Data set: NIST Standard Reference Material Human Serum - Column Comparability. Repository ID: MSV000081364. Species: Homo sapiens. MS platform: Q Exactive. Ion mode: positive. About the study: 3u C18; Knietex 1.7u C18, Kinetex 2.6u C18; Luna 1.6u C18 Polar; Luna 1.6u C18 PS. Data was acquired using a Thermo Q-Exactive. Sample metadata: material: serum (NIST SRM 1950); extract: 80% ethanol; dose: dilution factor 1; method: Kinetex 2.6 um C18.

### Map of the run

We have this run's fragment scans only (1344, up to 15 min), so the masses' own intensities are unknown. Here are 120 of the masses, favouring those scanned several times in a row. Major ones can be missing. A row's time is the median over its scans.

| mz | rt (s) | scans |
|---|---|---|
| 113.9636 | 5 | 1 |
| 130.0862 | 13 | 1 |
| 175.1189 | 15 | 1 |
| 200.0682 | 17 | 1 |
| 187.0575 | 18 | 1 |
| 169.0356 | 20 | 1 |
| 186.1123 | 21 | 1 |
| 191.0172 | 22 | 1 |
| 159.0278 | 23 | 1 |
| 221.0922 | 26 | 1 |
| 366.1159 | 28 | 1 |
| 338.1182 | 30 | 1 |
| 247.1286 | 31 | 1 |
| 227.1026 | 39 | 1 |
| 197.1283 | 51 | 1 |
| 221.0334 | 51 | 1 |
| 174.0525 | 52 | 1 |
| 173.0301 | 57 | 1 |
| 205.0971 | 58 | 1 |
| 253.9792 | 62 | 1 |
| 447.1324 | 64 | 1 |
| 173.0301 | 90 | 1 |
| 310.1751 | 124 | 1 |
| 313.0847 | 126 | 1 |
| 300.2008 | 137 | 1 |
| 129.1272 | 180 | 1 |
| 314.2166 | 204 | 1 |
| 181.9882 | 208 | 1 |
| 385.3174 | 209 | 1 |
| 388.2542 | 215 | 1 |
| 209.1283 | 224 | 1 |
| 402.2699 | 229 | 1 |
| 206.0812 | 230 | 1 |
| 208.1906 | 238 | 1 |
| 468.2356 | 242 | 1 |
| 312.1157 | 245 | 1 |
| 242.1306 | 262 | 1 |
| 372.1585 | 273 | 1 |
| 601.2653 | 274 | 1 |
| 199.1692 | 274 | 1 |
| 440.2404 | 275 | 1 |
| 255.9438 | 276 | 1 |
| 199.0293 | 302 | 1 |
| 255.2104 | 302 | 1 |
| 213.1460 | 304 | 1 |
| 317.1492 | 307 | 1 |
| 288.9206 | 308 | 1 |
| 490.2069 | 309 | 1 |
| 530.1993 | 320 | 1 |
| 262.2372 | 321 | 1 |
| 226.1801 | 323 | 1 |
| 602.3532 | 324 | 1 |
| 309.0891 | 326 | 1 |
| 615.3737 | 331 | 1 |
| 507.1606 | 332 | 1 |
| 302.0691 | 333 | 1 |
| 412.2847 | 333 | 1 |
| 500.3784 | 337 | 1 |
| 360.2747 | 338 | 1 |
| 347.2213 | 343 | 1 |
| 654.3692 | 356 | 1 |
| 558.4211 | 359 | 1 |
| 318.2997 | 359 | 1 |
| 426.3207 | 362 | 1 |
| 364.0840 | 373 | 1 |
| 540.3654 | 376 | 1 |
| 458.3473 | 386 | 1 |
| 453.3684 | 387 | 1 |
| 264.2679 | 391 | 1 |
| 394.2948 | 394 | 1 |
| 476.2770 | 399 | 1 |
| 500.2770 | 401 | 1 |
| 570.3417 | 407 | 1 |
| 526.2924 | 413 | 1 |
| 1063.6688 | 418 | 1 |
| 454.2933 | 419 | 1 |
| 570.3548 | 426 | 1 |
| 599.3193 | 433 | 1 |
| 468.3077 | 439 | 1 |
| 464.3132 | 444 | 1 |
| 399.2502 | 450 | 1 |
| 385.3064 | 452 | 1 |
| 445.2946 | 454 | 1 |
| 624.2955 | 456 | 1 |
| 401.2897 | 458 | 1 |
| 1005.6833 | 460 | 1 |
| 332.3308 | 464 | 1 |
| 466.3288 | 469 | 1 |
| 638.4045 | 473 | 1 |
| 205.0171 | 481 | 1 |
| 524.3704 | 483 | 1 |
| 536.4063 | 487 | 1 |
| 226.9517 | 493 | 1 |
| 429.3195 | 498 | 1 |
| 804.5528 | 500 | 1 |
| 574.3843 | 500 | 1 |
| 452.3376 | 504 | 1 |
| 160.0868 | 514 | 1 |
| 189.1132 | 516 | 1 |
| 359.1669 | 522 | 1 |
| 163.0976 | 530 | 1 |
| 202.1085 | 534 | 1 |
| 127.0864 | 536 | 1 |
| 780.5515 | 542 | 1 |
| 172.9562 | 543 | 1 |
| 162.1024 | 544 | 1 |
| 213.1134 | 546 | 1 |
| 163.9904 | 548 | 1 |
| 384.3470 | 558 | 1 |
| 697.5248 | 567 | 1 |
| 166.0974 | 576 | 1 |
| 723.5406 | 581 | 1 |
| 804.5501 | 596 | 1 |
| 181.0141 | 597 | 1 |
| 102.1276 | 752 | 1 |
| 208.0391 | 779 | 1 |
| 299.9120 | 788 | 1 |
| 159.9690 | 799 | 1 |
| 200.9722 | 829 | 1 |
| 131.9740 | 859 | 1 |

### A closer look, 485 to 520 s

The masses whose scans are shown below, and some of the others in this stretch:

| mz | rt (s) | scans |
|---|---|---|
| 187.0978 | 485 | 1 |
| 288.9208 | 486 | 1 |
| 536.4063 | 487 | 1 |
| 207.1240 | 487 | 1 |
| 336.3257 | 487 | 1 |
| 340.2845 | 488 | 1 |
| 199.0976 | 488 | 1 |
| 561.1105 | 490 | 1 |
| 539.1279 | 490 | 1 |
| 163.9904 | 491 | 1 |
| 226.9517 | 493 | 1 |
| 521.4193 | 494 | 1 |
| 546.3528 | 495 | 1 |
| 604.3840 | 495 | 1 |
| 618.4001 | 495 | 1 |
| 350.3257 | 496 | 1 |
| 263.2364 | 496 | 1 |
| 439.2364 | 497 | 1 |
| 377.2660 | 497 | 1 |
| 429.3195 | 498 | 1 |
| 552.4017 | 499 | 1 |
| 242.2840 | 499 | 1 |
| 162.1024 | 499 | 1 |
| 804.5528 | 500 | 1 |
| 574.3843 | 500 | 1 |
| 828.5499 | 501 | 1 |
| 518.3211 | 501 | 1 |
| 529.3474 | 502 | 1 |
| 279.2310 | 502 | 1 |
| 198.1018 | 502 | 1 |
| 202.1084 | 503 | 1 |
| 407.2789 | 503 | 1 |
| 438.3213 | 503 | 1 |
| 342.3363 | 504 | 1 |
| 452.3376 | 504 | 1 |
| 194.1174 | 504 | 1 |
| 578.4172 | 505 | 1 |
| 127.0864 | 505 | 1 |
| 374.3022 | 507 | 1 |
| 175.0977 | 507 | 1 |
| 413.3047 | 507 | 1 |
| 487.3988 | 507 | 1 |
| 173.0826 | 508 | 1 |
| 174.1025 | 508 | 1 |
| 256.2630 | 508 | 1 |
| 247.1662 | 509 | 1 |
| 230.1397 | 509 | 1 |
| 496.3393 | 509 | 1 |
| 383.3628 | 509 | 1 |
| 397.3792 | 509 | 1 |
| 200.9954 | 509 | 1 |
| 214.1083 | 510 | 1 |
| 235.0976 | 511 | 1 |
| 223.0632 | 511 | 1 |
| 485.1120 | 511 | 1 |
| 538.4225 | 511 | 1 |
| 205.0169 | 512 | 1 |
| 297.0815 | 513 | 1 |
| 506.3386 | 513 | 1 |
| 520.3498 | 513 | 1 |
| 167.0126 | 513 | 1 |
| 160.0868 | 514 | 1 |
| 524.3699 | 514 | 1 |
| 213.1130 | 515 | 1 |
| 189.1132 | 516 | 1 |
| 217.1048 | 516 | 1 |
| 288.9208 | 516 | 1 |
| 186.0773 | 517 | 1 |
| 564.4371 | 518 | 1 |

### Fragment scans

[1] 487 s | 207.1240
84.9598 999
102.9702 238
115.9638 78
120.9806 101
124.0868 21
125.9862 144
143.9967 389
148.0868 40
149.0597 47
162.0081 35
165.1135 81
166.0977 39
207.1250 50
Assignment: Tentative composition C10H15N4O+. Another ion of the same compound would help confirm this. Some main peaks are unassigned, so the spectrum may be mixed.

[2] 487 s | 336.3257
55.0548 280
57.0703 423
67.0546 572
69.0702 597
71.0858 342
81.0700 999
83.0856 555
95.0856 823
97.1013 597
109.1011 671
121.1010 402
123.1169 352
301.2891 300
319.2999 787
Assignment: Tentatively the lipid FA 22:2 amide (C22H41NO, [M+H]+).
Peak formulas, by exact mass: 55.0548: C4H7+; 57.0703: C4H9+; 67.0546: C5H7+; 69.0702: C5H9+; 71.0858: C5H11+; 81.0700: C6H9+; 83.0856: C6H11+; 95.0856: C7H11+; 97.1013: C7H13+; 109.1011: C8H13+; 121.1010: C9H13+; 123.1169: C9H15+; 301.2891: C22H37+ (H2O + NH3 lost); 319.2999: C22H39O+ (NH3 lost)

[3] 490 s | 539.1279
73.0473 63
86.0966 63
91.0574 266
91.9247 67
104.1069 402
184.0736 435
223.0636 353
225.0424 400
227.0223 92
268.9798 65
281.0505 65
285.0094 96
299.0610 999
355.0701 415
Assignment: Likely siloxane background ion.

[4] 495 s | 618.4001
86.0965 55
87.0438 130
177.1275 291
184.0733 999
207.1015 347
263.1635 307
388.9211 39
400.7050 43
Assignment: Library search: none. Candidate ion formulas, none certain: C35H56NO8+, score 0.67. Assuming C35H56NO8+: fragments: 263.1635 C16H23O3+, 207.1015 C12H15O3+, 177.1275 C12H17O+, 87.0438 C4H7O2+, 86.0965 C5H12N+.

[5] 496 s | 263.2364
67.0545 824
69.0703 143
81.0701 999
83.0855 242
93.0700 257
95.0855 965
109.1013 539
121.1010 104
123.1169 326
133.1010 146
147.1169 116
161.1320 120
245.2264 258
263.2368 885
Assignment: Ion formula C18H31O+; adduct and structure open. Class: Fatty Acyls.
Peak formulas, by exact mass: 67.0545: C5H7+; 69.0703: C5H9+; 81.0701: C6H9+; 83.0855: C6H11+; 93.0700: C7H9+; 95.0855: C7H11+; 109.1013: C8H13+; 121.1010: C9H13+; 123.1169: C9H15+; 133.1010: C10H13+; 147.1169: C11H15+; 161.1320: C12H17+; 245.2264: C18H29+ (H2O lost); 263.2368: C18H31O+ precursor

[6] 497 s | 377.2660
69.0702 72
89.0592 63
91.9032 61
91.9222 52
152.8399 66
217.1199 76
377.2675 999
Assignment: Tentative composition C21H38NaO4+.
Peak formulas, by exact mass: 69.0702: C5H9+; 217.1199: C12H18NaO2+; 377.2675: C21H38NaO4+ precursor

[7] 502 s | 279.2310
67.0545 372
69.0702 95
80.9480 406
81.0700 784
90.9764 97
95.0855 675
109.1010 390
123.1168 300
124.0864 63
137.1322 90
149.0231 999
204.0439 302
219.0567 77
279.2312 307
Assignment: Ion formula C18H31O2+; adduct and structure open.
Peak formulas, by exact mass: 67.0545: C5H7+; 69.0702: C5H9+; 81.0700: C6H9+; 95.0855: C7H11+; 109.1010: C8H13+; 123.1168: C9H15+; 137.1322: C10H17+; 279.2312: C18H31O2+ precursor

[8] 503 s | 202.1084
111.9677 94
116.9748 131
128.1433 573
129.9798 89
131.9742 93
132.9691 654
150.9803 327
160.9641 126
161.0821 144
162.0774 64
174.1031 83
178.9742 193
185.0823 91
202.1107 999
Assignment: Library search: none. No formula scored well. Losses from the precursor: NH3 to 185.0823. Small ions: 162.0774 C7H8N5+, 161.0821 C8H9N4+.

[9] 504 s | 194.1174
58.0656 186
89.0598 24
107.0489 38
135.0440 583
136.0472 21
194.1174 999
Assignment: Likely formula C11H16NO2 ([M]+, ion C11H16NO2+).
Chance of each structure for C11H16NO2 [M]+: 56% (4-carboxyphenyl)methyl-trimethylazanium, C[N+](C)(C)Cc1ccc(C(=O)O)cc1; 6% (3-carboxyphenyl)methyl-trimethylazanium, C[N+](C)(C)Cc1cccc(C(=O)O)c1; 38% something else
Peak formulas, by exact mass: 58.0656: C3H8N+; 107.0489: C7H7O+ (C4H9NO lost); 135.0440: C8H7O2+ (C3H9N lost); 194.1174: C11H16NO2+ precursor

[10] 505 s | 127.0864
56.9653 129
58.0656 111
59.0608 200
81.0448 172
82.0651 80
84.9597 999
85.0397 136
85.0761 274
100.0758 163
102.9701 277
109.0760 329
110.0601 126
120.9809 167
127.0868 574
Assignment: Likely formula C6H10N2O ([M+H]+, ion C6H11N2O+).

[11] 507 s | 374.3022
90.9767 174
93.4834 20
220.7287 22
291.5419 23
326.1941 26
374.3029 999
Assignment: Tentative composition C22H41NNaO2+. Another ion of the same compound would help confirm this.

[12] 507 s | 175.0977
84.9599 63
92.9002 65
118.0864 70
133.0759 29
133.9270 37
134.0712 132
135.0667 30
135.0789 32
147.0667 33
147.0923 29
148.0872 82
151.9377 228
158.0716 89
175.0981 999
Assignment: Ion formula C9H11N4+; adduct and structure open. A better scan would help confirm this.

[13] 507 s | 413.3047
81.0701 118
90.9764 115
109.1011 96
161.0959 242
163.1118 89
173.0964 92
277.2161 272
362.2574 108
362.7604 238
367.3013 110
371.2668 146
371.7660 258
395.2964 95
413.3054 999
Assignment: Ion formula C27H41O3+; adduct and structure open.

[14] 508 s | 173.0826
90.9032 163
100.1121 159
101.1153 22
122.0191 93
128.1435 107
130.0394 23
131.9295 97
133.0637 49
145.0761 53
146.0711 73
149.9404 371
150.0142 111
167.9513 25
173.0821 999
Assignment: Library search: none. No formula scored well. Losses from the precursor: HCN to 146.0711. Small ions: 146.0711 C8H8N3+, 145.0761 C9H9N2+, 130.0394 C7H4N3+.

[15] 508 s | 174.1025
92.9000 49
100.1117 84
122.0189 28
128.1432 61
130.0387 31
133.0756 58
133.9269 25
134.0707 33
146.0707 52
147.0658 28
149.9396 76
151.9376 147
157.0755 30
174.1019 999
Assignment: Tentative composition C10H12N3+. This spectrum alone may not be enough to confirm it.

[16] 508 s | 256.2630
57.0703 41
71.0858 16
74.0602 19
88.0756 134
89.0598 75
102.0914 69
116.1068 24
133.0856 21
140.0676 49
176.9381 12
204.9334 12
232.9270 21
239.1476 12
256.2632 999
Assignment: Tentative composition C16H34NO+.
Peak formulas, by exact mass: 57.0703: C4H9+; 71.0858: C5H11+; 74.0602: C3H8NO+; 88.0756: C4H10NO+; 102.0914: C5H12NO+; 116.1068: C6H14NO+; 256.2632: C16H34NO+ precursor

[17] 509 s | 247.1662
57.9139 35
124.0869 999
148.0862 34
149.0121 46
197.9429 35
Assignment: Ion formula C12H19N6+; adduct and structure open. A better scan would help confirm this.
Peak formulas, by exact mass: 124.0869: C6H10N3+

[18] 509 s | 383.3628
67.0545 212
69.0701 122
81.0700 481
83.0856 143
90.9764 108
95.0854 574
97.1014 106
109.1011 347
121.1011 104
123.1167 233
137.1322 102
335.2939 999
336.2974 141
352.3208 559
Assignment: Tentative composition C23H47N2O2+. Another ion of the same compound would help confirm this.
Peak formulas, by exact mass: 67.0545: C5H7+; 69.0701: C5H9+; 81.0700: C6H9+; 83.0856: C6H11+; 95.0854: C7H11+; 97.1014: C7H13+; 109.1011: C8H13+; 121.1011: C9H13+; 123.1167: C9H15+; 137.1322: C10H17+; 352.3208: C22H42NO2+ (CH5N lost)

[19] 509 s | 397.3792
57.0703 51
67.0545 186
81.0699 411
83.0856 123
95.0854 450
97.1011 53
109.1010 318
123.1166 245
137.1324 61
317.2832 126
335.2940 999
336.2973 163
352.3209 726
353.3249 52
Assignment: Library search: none. Candidate ion formulas, none certain: C24H49N2O2+, score 0.13. Losses from the precursor: C2H7N to 352.3209. Small ions: 137.1324 C10H17+, 123.1166 C9H15+, 109.1010 C8H13+, 97.1011 C7H13+, 95.0854 C7H11+, 83.0856 C6H11+, 81.0699 C6H9+, 67.0545 C5H7+, 57.0703 C4H9+.

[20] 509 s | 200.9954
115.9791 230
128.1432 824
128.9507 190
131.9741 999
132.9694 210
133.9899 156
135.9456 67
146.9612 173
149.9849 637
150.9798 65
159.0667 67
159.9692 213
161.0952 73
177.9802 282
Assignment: Likely inorganic or metal-containing ion.

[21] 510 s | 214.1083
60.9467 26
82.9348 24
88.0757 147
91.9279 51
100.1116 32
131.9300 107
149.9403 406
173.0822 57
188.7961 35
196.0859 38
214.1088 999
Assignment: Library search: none. No formula scored well. Small ions: 173.0822 C9H9N4+, 100.1116 C6H14N+, 88.0757 C4H10NO+.

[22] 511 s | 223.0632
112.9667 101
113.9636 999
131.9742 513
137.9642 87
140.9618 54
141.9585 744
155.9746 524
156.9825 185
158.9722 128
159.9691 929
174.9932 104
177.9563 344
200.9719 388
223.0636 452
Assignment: Likely inorganic or metal-containing ion.

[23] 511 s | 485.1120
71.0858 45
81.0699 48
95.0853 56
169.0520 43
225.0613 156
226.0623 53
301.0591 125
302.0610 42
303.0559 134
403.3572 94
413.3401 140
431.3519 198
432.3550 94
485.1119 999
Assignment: Ion formula C23H21F3N2NaO3S+; adduct and structure open. Another ion of the same compound would help confirm this.
Peak formulas, by exact mass: 71.0858: C5H11+; 81.0699: C6H9+; 95.0853: C7H11+; 169.0520: C11H7NO+•; 225.0613: C9H9F3N2Na+; 485.1119: C23H21F3N2NaO3S+ precursor

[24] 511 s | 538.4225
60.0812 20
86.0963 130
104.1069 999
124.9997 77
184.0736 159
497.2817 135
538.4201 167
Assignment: Likely formula C28H60NO6P ([M+H]+, ion C28H61NO6P+). Class: Glycerophospholipids.
Peak formulas, by exact mass: 86.0963: C5H12N+; 104.1069: C5H14NO+; 124.9997: C2H6O4P+; 184.0736: C5H15NO4P+; 538.4201: C28H61NO6P+ precursor

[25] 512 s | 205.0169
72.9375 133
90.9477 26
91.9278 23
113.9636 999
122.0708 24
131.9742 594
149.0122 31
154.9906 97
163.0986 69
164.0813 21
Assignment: Likely inorganic or metal-containing ion.

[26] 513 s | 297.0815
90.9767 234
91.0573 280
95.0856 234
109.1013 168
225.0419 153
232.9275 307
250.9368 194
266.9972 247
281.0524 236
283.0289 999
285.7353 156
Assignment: Likely metal adduct ion. A better scan would help confirm this.

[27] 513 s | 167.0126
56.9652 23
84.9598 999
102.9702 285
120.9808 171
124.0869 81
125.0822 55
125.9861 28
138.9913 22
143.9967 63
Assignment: Likely inorganic or metal-containing ion.

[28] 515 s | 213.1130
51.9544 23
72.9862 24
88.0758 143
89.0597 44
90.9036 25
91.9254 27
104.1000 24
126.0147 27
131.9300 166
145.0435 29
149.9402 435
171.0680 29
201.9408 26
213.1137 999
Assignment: Likely inorganic or metal-containing ion. A better scan would help confirm this.

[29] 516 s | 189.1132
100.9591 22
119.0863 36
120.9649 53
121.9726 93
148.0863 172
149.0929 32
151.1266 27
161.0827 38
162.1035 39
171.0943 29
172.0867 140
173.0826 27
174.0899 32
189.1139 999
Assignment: Tentative composition C10H13N4+.
Peak formulas, by exact mass: 148.0863: C8H10N3+ (C2H3N lost); 161.0827: C8H9N4+ (C2H4 lost); 162.1035: C9H12N3+ (HCN lost); 172.0867: C10H10N3+ (NH3 lost); 173.0826: C9H9N4+ (CH4 lost); 189.1139: C10H13N4+ precursor

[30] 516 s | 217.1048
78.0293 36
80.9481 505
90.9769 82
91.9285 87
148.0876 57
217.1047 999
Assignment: Likely inorganic or metal-containing ion. A better scan would help confirm this.

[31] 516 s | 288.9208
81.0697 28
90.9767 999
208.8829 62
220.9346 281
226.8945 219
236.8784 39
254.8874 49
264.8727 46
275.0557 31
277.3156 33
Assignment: Likely inorganic or metal-containing ion.

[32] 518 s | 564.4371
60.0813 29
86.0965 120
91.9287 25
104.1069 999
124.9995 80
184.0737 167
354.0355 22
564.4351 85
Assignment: Likely formula C30H62NO6P ([M+H]+, ion C30H63NO6P+). Class: Glycerophospholipids.
Peak formulas, by exact mass: 86.0965: C5H12N+; 104.1069: C5H14NO+; 124.9995: C2H6O4P+; 184.0737: C5H15NO4P+; 564.4351: C30H63NO6P+ precursor

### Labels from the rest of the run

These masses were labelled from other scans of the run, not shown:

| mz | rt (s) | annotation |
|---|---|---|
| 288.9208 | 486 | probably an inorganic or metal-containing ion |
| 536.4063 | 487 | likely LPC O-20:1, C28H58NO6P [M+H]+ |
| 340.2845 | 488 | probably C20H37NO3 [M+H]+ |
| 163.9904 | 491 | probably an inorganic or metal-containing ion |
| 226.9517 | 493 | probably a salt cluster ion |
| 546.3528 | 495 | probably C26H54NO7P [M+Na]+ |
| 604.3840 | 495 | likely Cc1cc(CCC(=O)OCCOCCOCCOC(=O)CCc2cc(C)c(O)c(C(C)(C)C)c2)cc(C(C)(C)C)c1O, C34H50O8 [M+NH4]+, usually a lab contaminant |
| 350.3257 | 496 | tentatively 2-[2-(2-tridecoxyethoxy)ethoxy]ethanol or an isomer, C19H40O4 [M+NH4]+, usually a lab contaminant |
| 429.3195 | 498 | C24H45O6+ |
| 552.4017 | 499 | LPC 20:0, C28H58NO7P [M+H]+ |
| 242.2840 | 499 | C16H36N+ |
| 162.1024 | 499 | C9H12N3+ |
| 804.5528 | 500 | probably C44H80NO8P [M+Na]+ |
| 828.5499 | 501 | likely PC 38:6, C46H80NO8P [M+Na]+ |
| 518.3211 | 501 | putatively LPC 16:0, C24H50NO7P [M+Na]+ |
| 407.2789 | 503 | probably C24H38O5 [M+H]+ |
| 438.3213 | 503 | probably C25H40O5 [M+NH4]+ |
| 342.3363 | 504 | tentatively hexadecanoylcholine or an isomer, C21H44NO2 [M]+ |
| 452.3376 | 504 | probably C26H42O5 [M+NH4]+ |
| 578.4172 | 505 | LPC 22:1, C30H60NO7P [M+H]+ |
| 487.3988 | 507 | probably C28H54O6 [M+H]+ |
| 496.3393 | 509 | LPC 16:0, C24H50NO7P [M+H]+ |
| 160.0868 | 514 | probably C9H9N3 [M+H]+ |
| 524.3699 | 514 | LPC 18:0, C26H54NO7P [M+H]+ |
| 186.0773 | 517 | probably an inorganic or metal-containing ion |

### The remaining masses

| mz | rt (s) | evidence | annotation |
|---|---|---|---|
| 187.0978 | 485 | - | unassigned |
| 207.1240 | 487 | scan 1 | tentatively C10H15N4O+ (the spectrum may be mixed) |
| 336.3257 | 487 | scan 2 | tentatively FA 22:2 amide, C22H41NO [M+H]+, usually a lab contaminant |
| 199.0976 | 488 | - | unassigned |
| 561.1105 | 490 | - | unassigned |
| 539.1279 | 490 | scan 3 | probably a siloxane background ion |
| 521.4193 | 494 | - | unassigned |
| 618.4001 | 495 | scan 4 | unassigned |
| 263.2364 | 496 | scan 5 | C18H31O+ |
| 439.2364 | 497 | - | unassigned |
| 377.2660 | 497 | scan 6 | tentatively C21H38NaO4+ |
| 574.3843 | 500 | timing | probably [M+Na]+ of the molecule that gives 552.4017 (LPC 20:0) |
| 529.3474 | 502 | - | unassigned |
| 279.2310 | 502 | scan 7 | C18H31O2+ |
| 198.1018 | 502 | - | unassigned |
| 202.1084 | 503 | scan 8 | unassigned |
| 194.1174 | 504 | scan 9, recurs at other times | probably C11H16NO2 [M]+ (perhaps background, or a peak's tail) |
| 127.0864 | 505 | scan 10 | probably C6H10N2O [M+H]+ |
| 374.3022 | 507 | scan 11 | tentatively C22H41NNaO2+ |
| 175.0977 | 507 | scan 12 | probably C9H11N4+ |
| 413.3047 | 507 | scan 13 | probably C27H41O3+ |
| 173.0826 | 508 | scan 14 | unassigned |
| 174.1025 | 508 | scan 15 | tentatively C10H12N3+ |
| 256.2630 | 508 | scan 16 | tentatively C16H34NO+ |
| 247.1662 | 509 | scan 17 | probably C12H19N6+ |
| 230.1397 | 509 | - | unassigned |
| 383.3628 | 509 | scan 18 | tentatively C23H47N2O2+ |
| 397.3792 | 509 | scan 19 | unassigned |
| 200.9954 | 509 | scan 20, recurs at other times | probably an inorganic or metal-containing ion (perhaps background, or a peak's tail) |
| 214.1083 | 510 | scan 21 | unassigned |
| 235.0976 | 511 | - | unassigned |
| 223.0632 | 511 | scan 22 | probably an inorganic or metal-containing ion |
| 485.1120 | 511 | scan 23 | probably C23H21F3N2NaO3S+ |
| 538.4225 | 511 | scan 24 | probably C28H60NO6P [M+H]+ |
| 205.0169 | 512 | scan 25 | probably an inorganic or metal-containing ion |
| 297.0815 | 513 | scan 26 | probably a metal adduct ion |
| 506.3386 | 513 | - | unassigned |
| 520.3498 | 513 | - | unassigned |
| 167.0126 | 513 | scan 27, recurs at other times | probably an inorganic or metal-containing ion (perhaps background, or a peak's tail) |
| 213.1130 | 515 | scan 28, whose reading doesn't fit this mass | unassigned |
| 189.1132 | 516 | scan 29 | tentatively C10H13N4+ |
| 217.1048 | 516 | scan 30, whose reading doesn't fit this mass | unassigned |
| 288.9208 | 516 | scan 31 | probably an inorganic or metal-containing ion |
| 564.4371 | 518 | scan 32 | probably C30H62NO6P [M+H]+ |

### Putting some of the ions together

- At 499 s, 2 masses probably come from one molecule, LPC 20:0 (C28H58NO7P): 552.4017 [M+H]+ and 574.3843 [M+Na]+.